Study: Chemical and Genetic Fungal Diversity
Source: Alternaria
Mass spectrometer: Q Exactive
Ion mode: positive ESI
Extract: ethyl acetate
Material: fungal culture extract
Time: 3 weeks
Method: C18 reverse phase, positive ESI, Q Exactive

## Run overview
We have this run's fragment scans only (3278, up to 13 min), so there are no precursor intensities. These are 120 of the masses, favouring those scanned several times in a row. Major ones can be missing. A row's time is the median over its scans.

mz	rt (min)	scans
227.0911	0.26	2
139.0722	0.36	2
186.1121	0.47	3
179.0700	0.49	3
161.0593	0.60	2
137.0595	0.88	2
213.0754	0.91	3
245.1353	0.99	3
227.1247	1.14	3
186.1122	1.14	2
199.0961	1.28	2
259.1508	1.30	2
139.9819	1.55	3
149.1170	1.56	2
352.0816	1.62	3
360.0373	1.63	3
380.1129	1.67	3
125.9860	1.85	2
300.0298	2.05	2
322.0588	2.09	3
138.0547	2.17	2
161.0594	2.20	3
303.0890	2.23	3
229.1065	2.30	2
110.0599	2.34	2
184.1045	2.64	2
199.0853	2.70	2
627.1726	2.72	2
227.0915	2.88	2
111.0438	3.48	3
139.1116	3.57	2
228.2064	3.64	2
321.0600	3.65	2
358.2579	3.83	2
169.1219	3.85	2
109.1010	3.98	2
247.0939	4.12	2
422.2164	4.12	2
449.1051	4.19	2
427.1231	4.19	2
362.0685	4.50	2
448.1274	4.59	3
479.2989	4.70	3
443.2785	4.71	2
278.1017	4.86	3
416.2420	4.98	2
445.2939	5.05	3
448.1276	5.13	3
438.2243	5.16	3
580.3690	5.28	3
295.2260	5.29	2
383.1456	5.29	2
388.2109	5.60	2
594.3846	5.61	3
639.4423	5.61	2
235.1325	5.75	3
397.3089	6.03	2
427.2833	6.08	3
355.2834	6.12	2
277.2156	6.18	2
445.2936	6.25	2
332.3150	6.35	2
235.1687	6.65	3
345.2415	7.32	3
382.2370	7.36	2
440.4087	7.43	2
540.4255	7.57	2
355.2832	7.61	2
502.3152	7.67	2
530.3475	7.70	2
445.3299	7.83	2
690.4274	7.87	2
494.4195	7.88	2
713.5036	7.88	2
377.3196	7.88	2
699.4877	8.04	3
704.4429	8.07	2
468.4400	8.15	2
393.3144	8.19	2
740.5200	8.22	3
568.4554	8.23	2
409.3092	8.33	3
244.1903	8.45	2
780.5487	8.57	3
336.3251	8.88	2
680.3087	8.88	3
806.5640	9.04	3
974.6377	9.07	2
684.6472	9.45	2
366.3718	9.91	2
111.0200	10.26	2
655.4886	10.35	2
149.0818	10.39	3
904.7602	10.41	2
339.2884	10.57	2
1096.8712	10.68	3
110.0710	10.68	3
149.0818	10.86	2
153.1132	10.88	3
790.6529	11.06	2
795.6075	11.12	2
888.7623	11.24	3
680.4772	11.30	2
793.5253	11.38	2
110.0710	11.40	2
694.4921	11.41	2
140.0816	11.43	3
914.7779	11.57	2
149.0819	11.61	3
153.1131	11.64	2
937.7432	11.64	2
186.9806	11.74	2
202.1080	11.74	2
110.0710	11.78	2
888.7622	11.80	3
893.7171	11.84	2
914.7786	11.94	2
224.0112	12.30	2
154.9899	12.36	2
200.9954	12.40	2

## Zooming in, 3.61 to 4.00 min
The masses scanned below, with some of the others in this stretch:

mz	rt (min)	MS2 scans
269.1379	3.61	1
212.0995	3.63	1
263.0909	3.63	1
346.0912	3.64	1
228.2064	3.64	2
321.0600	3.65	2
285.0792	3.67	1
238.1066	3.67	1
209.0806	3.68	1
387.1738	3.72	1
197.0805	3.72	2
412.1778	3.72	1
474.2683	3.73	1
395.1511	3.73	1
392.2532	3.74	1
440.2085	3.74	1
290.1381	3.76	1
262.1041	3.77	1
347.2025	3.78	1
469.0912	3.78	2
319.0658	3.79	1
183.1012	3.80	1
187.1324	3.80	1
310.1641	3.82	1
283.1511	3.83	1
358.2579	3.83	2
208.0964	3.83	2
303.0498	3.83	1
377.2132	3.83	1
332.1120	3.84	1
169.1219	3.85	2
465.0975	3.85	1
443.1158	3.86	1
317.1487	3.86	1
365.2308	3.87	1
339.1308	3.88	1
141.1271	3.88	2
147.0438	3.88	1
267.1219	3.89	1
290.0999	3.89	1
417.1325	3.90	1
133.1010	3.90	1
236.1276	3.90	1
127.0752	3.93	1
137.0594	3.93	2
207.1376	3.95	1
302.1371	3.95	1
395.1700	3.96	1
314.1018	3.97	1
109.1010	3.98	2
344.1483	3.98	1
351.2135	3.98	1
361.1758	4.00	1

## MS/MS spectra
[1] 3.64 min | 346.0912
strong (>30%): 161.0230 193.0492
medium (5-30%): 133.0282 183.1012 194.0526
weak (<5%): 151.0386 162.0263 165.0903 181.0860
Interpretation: Ion formula C17H16NO7+; adduct and structure open.
Fragment ions:
133.0282 C8H5O2+
161.0230 C9H5O3+
193.0492 C10H9O4+

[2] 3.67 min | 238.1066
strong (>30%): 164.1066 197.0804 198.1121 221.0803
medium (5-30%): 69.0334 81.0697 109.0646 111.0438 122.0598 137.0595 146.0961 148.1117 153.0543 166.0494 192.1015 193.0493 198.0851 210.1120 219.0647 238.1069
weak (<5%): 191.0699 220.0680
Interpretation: Ion formula C12H16NO4+; adduct and structure open.
Fragment ions:
69.0334 C4H5O+
81.0697 C6H9+
109.0646 C7H9O+
111.0438 C6H7O2+
122.0598 C7H8NO+
137.0595 C8H9O2+
146.0961 C10H12N+ (C2H4O4 lost)
148.1117 C10H14N+ (C2H2O4 lost)
153.0543 C8H9O3+ (C4H7NO lost)
164.1066 C10H14NO+ (C2H2O3 lost)
166.0494 C8H8NO3+ (C4H8O lost)
191.0699 C11H11O3+ (CH5NO lost)
192.1015 C11H14NO2+ (CH2O2 lost)
193.0493 C10H9O4+ (C2H7N lost)
197.0804 C10H13O4+ (C2H3N lost)
210.1120 C11H16NO3+ (CO lost)
221.0803 C12H13O4+ (NH3 lost)
238.1069 C12H16NO4+ (precursor)

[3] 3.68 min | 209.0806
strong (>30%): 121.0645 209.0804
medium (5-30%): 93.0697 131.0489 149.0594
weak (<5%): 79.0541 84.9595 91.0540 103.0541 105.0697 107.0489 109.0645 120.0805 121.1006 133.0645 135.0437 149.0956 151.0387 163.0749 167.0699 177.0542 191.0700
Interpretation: Ion formula C11H13O4+; adduct and structure open.
Fragment ions:
79.0541 C6H7+
91.0540 C7H7+
93.0697 C7H9+
103.0541 C8H7+
105.0697 C8H9+
107.0489 C7H7O+
109.0645 C7H9O+
121.0645 C8H9O+ (C3H4O3 lost)
121.1006 C9H13+ (C2O4 lost)
131.0489 C9H7O+ (C2H6O3 lost)
133.0645 C9H9O+ (C2H4O3 lost)
135.0437 C8H7O2+ (C3H6O2 lost)
149.0594 C9H9O2+ (C2H4O2 lost)
151.0387 C8H7O3+ (C3H6O lost)
163.0749 C10H11O2+ (CH2O2 lost)
167.0699 C9H11O3+ (C2H2O lost)
177.0542 C10H9O3+ (CH4O lost)
191.0700 C11H11O3+ (H2O lost)
209.0804 C11H13O4+ (precursor)

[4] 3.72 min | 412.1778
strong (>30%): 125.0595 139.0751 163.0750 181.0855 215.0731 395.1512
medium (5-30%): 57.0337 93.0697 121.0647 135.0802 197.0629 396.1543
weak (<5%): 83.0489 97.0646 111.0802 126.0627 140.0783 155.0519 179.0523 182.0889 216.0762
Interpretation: Likely formula C20H26O6S ([M+NH4]+, ion C20H30NO6S+).
Fragment ions:
57.0337 C3H5O+
93.0697 C7H9+
121.0647 C8H9O+
125.0595 C7H9O2+
135.0802 C9H11O+
139.0751 C8H11O2+
163.0750 C10H11O2+
181.0855 C10H13O3+
197.0629 C10H13O2S+
215.0731 C10H15O3S+
395.1512 C20H27O6S+ (NH3 lost)

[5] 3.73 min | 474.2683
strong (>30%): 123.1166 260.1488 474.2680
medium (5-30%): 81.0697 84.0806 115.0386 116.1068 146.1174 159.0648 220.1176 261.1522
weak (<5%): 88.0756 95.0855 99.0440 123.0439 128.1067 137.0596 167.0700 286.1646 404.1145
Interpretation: Likely formula C23H39NO9 ([M+H]+, ion C23H40NO9+). Likely class: Carboxylic acids and derivatives.
Fragment ions:
81.0697 C6H9+
84.0806 C5H10N+
115.0386 C5H7O3+
116.1068 C6H14NO+
123.0439 C7H7O2+
123.1166 C9H15+
128.1067 C7H14NO+
146.1174 C7H16NO2+
159.0648 C7H11O4+
220.1176 C9H18NO5+
260.1488 C12H22NO5+
286.1646 C14H24NO5+
474.2680 C23H40NO9+ (precursor)
Candidates for C23H39NO9 [M+H]+, with the chance of each:
22% COC(=O)CCC(=O)OCCOCCN1C(C)(C)CC(OC(=O)CCC(=O)OC)CC1(C)C (in silico)
78% other

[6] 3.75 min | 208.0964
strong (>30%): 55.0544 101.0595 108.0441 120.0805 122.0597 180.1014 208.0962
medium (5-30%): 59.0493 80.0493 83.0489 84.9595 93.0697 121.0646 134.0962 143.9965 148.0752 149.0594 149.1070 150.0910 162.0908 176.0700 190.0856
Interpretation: Ion formula C11H14NO3+; adduct and structure open.
Fragment ions:
55.0544 C4H7+
59.0493 C3H7O+
80.0493 C5H6N+
83.0489 C5H7O+
93.0697 C7H9+
101.0595 C5H9O2+
108.0441 C6H6NO+
120.0805 C8H10N+ (C3H4O3 lost)
121.0646 C8H9O+ (C3H5NO2 lost)
122.0597 C7H8NO+ (C4H6O2 lost)
134.0962 C9H12N+ (C2H2O3 lost)
148.0752 C9H10NO+ (C2H4O2 lost)
149.0594 C9H9O2+ (C2H5NO lost)
150.0910 C9H12NO+ (C2H2O2 lost)
162.0908 C10H12NO+ (CH2O2 lost)
176.0700 C10H10NO2+ (CH4O lost)
180.1014 C10H14NO2+ (CO lost)
190.0856 C11H12NO2+ (H2O lost)
208.0962 C11H14NO3+ (precursor)

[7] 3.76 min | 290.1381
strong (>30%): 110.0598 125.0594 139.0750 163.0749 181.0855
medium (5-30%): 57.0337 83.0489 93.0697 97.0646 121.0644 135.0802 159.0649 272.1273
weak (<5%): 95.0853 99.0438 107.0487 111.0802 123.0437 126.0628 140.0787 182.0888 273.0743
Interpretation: Likely formula C16H19NO4 ([M+H]+, ion C16H20NO4+).
Fragment ions:
57.0337 C3H5O+
83.0489 C5H7O+
93.0697 C7H9+
97.0646 C6H9O+
110.0598 C6H8NO+
121.0644 C8H9O+
125.0594 C7H9O2+
135.0802 C9H11O+
139.0750 C8H11O2+
159.0649 C7H11O4+
163.0749 C10H11O2+
181.0855 C10H13O3+
272.1273 C16H18NO3+ (H2O lost)

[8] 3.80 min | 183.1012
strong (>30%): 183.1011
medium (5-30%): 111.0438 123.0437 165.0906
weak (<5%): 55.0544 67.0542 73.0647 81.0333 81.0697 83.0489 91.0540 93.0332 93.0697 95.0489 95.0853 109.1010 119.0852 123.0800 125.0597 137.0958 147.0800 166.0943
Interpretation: Ion formula C10H15O3+; adduct and structure open.
Fragment ions:
55.0544 C4H7+
67.0542 C5H7+
73.0647 C4H9O+
81.0333 C5H5O+
81.0697 C6H9+
83.0489 C5H7O+
91.0540 C7H7+ (C3H8O3 lost)
93.0332 C6H5O+ (C4H10O2 lost)
93.0697 C7H9+ (C3H6O3 lost)
95.0489 C6H7O+ (C4H8O2 lost)
95.0853 C7H11+ (C3H4O3 lost)
109.1010 C8H13+ (C2H2O3 lost)
111.0438 C6H7O2+ (C4H8O lost)
119.0852 C9H11+ (CH2O2 + H2O lost)
123.0437 C7H7O2+ (C3H8O lost)
123.0800 C8H11O+ (C2H4O2 lost)
125.0597 C7H9O2+ (C3H6O lost)
137.0958 C9H13O+ (CH2O2 lost)
147.0800 C10H11O+ (2 H2O lost)
165.0906 C10H13O2+ (H2O lost)
183.1011 C10H15O3+ (precursor)

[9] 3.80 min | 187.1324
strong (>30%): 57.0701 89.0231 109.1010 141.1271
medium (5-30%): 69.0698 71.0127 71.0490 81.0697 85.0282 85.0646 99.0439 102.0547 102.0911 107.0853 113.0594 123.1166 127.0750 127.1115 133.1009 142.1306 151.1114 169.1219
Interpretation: Likely formula C10H18O3 ([M+H]+, ion C10H19O3+).
Fragment ions:
57.0701 C4H9+
69.0698 C5H9+
71.0127 C3H3O2+
71.0490 C4H7O+
81.0697 C6H9+
85.0282 C4H5O2+
85.0646 C5H9O+
89.0231 C3H5O3+ (C7H14 lost)
99.0439 C5H7O2+ (C5H12O lost)
107.0853 C8H11+
109.1010 C8H13+ (C2H6O3 lost)
113.0594 C6H9O2+ (C4H10O lost)
123.1166 C9H15+ (CH2O2 + H2O lost)
127.0750 C7H11O2+ (C3H8O lost)
127.1115 C8H15O+ (C2H4O2 lost)
133.1009 C10H13+ (3 H2O lost)
141.1271 C9H17O+ (CH2O2 lost)
151.1114 C10H15O+ (2 H2O lost)
169.1219 C10H17O2+ (H2O lost)

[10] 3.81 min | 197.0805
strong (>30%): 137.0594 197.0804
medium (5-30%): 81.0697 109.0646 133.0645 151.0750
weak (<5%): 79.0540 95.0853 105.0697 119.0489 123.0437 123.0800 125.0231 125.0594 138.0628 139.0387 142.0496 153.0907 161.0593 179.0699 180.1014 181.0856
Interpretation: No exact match. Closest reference: Terrein, CCCC1CC(=O)C(=O)C1=O ([M+H]+ 155.0703), shifted by +42.0106 (+C2H2O). That gives C10H12O4 ([M+H]+). Most simply an acetyl group added, position undetermined. The scaffold is a hypothesis.
Fragment ions:
79.0540 C6H7+
81.0697 C6H9+
109.0646 C7H9O+ (C3H4O3 lost)
119.0489 C8H7O+ (C2H6O3 lost)
123.0800 C8H11O+ (C2H2O3 lost)
133.0645 C9H9O+ (CH2O2 + H2O lost)
137.0594 C8H9O2+ (C2H4O2 lost)
151.0750 C9H11O2+ (CH2O2 lost)
161.0593 C10H9O2+ (2 H2O lost)
179.0699 C10H11O3+ (H2O lost)
197.0804 C10H13O4+ (precursor)

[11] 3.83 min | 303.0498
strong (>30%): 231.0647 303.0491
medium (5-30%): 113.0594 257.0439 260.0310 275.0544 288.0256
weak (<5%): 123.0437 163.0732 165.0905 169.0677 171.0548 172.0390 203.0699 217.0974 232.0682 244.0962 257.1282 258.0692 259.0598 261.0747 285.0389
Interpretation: Ion formula C15H11O7+; adduct and structure open.
Fragment ions:
123.0437 C7H7O2+
203.0699 C12H11O3+ (C3O4 lost)
231.0647 C13H11O4+ (C2O3 lost)
257.0439 C14H9O5+ (CH2O2 lost)
259.0598 C14H11O5+ (CO2 lost)
260.0310 C13H8O6+•
275.0544 C14H11O6+ (CO lost)
285.0389 C15H9O6+ (H2O lost)
288.0256 C14H8O7+•
303.0491 C15H11O7+ (precursor)

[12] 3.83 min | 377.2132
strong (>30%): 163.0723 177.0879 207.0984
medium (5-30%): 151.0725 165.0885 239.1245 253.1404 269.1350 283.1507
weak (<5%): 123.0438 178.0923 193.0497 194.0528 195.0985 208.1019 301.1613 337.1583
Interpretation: Level 2: C14H28N6O6 | [M+H]+ | O(C)CN(COC)c1nc(N(CO)COC)nc(N(COC)COC)n1.
Fragment ions:
163.0723 C6H7N6+
177.0879 C7H9N6+
207.0984 C8H11N6O+
283.1507 C11H19N6O3+
301.1613 C11H21N6O4+ (C3H8O2 lost)

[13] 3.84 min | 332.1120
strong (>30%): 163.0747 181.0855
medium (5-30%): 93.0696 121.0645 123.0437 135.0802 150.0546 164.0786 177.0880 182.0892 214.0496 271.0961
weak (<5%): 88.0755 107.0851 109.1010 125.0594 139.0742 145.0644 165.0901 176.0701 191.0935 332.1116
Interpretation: Best ion formula, uncertain: C17H18NO6+.
Fragment ions:
93.0696 C7H9+
107.0851 C8H11+
109.1010 C8H13+
121.0645 C8H9O+
123.0437 C7H7O2+
125.0594 C7H9O2+
135.0802 C9H11O+
145.0644 C10H9O+
150.0546 C8H8NO2+
163.0747 C10H11O2+
176.0701 C10H10NO2+
181.0855 C10H13O3+
214.0496 C12H8NO3+
271.0961 C16H15O4+ (CH3NO2 lost)
332.1116 C17H18NO6+ (precursor)

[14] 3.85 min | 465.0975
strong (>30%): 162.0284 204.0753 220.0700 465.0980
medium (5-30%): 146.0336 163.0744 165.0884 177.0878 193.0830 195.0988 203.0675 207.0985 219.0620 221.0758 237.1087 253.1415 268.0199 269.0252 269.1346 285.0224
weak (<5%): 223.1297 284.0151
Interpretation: Ranked ion formulas (unconfirmed): C13H23N4NaO11P+ 0.13.

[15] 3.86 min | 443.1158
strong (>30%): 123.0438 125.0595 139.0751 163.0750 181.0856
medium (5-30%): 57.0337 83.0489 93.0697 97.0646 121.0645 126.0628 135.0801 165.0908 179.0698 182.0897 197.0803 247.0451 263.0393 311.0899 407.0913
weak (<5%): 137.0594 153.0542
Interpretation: Ranked ion formulas (unconfirmed): C19H23O12+ 0.36; C13H24N4O11P+ 0.16. Fragments with one fitting formula: 165.0908 C10H13O2+, 135.0801 C9H11O+, 125.0595 C7H9O2+, 123.0438 C7H7O2+, 121.0645 C8H9O+, 97.0646 C6H9O+, 93.0697 C7H9+, 83.0489 C5H7O+, 57.0337 C3H5O+.

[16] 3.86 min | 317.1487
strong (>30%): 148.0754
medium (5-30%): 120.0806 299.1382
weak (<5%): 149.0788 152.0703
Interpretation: Best ion formula, uncertain: C17H21N2O4+.
Fragment ions:
120.0806 C8H10N+
148.0754 C9H10NO+
299.1382 C17H19N2O3+ (H2O lost)

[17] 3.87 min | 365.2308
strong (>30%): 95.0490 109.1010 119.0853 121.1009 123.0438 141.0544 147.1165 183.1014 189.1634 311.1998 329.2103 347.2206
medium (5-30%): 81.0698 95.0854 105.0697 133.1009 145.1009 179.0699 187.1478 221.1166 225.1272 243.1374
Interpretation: Ion formula C21H33O5+; adduct and structure open.
Fragment ions:
81.0698 C6H9+
95.0490 C6H7O+
95.0854 C7H11+
105.0697 C8H9+
109.1010 C8H13+
119.0853 C9H11+
121.1009 C9H13+
123.0438 C7H7O2+
133.1009 C10H13+
141.0544 C7H9O3+
145.1009 C11H13+
147.1165 C11H15+
179.0699 C10H11O3+
183.1014 C10H15O3+
187.1478 C14H19+
189.1634 C14H21+
221.1166 C13H17O3+
311.1998 C21H27O2+ (3 H2O lost)
329.2103 C21H29O3+ (2 H2O lost)
347.2206 C21H31O4+ (H2O lost)

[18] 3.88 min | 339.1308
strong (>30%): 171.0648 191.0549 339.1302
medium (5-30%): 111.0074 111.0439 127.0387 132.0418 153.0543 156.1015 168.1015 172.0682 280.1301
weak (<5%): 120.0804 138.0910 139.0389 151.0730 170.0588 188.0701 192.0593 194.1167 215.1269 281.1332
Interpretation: Best ion formula, uncertain: C17H20N2NaO4+. Another ion of the same compound would help confirm this.
Fragment ions:
111.0074 C5H3O3+
111.0439 C6H7O2+
120.0804 C8H10N+
127.0387 C6H7O3+
132.0418 C6H7NNaO+
153.0543 C8H9O3+
156.1015 C8H14NO2+
168.1015 C9H14NO2+
171.0648 C8H11O4+
191.0549 C8H10NNaO3+•
280.1301 C16H19NNaO2+ (CHNO2 lost)
339.1302 C17H20N2NaO4+ (precursor)

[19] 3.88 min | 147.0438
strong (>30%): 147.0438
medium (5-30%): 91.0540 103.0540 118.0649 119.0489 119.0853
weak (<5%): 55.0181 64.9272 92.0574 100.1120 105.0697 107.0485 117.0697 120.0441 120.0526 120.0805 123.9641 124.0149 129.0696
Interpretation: Ion formula C9H7O2+; adduct and structure open.
Fragment ions:
55.0181 C3H3O+ (C6H4O lost)
91.0540 C7H7+ (C2O2 lost)
103.0540 C8H7+ (CO2 lost)
119.0489 C8H7O+ (CO lost)
147.0438 C9H7O2+ (precursor)

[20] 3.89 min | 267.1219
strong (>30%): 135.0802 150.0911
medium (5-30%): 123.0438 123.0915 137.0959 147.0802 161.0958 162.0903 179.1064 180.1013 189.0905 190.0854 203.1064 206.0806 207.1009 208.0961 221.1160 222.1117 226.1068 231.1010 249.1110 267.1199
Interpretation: Likely formula C14H18O5 ([M+H]+, ion C14H19O5+).
Fragment ions:
123.0438 C7H7O2+
135.0802 C9H11O+
137.0959 C9H13O+
147.0802 C10H11O+
161.0958 C11H13O+
179.1064 C11H15O2+ (C3H4O3 lost)
189.0905 C12H13O2+ (C2H6O3 lost)
203.1064 C13H15O2+ (CH2O2 + H2O lost)
207.1009 C12H15O3+ (C2H4O2 lost)
221.1160 C13H17O3+ (CH2O2 lost)
231.1010 C14H15O3+ (2 H2O lost)
249.1110 C14H17O4+ (H2O lost)
267.1199 C14H19O5+ (precursor)

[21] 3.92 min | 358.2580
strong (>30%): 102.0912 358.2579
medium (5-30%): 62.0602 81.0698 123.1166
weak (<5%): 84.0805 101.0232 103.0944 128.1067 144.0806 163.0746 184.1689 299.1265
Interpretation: Best ion formula, uncertain: C19H36NO5+.
Fragment ions:
62.0602 C2H8NO+
81.0698 C6H9+
101.0232 C4H5O3+
102.0912 C5H12NO+
123.1166 C9H15+
358.2579 C19H36NO5+ (precursor)
Candidates for C19H35NO5 [M+H]+, with the chance of each:
12% CCCCOC(=O)CCC(=O)OC1CC(C)(C)N(CCO)C(C)(C)C1 (in silico)
88% other

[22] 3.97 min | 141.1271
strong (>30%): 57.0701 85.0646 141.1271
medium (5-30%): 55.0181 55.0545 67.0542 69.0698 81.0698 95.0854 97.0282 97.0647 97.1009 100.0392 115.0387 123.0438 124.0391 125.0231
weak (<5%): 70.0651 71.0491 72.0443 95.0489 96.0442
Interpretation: Ion formula C9H17O+; adduct and structure open.
Fragment ions:
55.0181 C3H3O+ (C6H14 lost)
55.0545 C4H7+ (C5H10O lost)
57.0701 C4H9+ (C5H8O lost)
67.0542 C5H7+ (C4H10O lost)
69.0698 C5H9+ (C4H8O lost)
71.0491 C4H7O+ (C5H10 lost)
81.0698 C6H9+ (C3H8O lost)
85.0646 C5H9O+ (C4H8 lost)
95.0854 C7H11+ (C2H6O lost)
97.0647 C6H9O+ (C3H8 lost)
97.1009 C7H13+ (C2H4O lost)
141.1271 C9H17O+ (precursor)

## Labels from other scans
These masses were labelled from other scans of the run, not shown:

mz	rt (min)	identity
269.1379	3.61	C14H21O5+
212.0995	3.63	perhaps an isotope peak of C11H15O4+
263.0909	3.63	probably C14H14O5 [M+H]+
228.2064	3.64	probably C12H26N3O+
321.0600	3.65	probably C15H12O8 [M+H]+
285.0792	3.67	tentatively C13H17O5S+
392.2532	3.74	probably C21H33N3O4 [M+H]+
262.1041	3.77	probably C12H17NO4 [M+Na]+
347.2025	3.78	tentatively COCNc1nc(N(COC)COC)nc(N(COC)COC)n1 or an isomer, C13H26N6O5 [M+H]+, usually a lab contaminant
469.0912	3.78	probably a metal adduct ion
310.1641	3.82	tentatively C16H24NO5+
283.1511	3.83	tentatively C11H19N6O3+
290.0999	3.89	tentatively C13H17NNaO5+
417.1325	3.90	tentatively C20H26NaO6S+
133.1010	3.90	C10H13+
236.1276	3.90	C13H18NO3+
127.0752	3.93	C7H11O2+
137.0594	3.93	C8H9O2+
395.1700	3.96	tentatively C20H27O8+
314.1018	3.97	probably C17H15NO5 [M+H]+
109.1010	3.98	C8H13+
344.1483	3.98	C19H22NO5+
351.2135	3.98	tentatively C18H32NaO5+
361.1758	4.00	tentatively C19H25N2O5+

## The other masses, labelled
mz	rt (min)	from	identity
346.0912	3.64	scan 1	C17H16NO7+
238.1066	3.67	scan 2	C12H16NO4+
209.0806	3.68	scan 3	C11H13O4+
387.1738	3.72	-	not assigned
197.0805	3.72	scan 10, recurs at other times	probably C10H12O4 [M+H]+ (perhaps background, or a peak's tail)
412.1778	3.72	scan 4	probably C20H26O6S [M+NH4]+
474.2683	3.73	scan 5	probably C23H39NO9 [M+H]+
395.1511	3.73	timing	probably [M+H]+ of the molecule that gives 412.1778 (C20H26O6S)
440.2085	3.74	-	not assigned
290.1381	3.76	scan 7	probably C16H19NO4 [M+H]+
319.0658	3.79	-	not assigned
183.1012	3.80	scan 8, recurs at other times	C10H15O3+ (perhaps background, or a peak's tail)
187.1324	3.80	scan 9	probably C10H18O3 [M+H]+
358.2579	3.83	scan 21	tentatively C19H36NO5+
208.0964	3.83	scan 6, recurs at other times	C11H14NO3+ (perhaps background, or a peak's tail)
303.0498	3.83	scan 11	C15H11O7+
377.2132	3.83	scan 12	putatively COCN(CO)c1nc(N(COC)COC)nc(N(COC)COC)n1, C14H28N6O6 [M+H]+, usually a lab contaminant
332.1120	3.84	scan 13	tentatively C17H18NO6+
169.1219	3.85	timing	probably [M+H-H2O]+ of the molecule that gives 187.1324 (C10H18O3)
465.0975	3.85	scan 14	not assigned
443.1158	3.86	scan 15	not assigned
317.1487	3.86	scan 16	tentatively C17H21N2O4+
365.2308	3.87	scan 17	C21H33O5+
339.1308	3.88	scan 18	tentatively C17H20N2NaO4+
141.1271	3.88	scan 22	C9H17O+
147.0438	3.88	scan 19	C9H7O2+
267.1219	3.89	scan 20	probably C14H18O5 [M+H]+
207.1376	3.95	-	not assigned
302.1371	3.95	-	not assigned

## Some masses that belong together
- At 3.72 min, 2 masses probably come from one molecule, C20H26O6S: 412.1778 [M+NH4]+ and 395.1511 [M+H]+.
- At 3.80 min, 2 masses probably come from one molecule, C10H18O3: 187.1324 [M+H]+ and 169.1219 [M+H-H2O]+.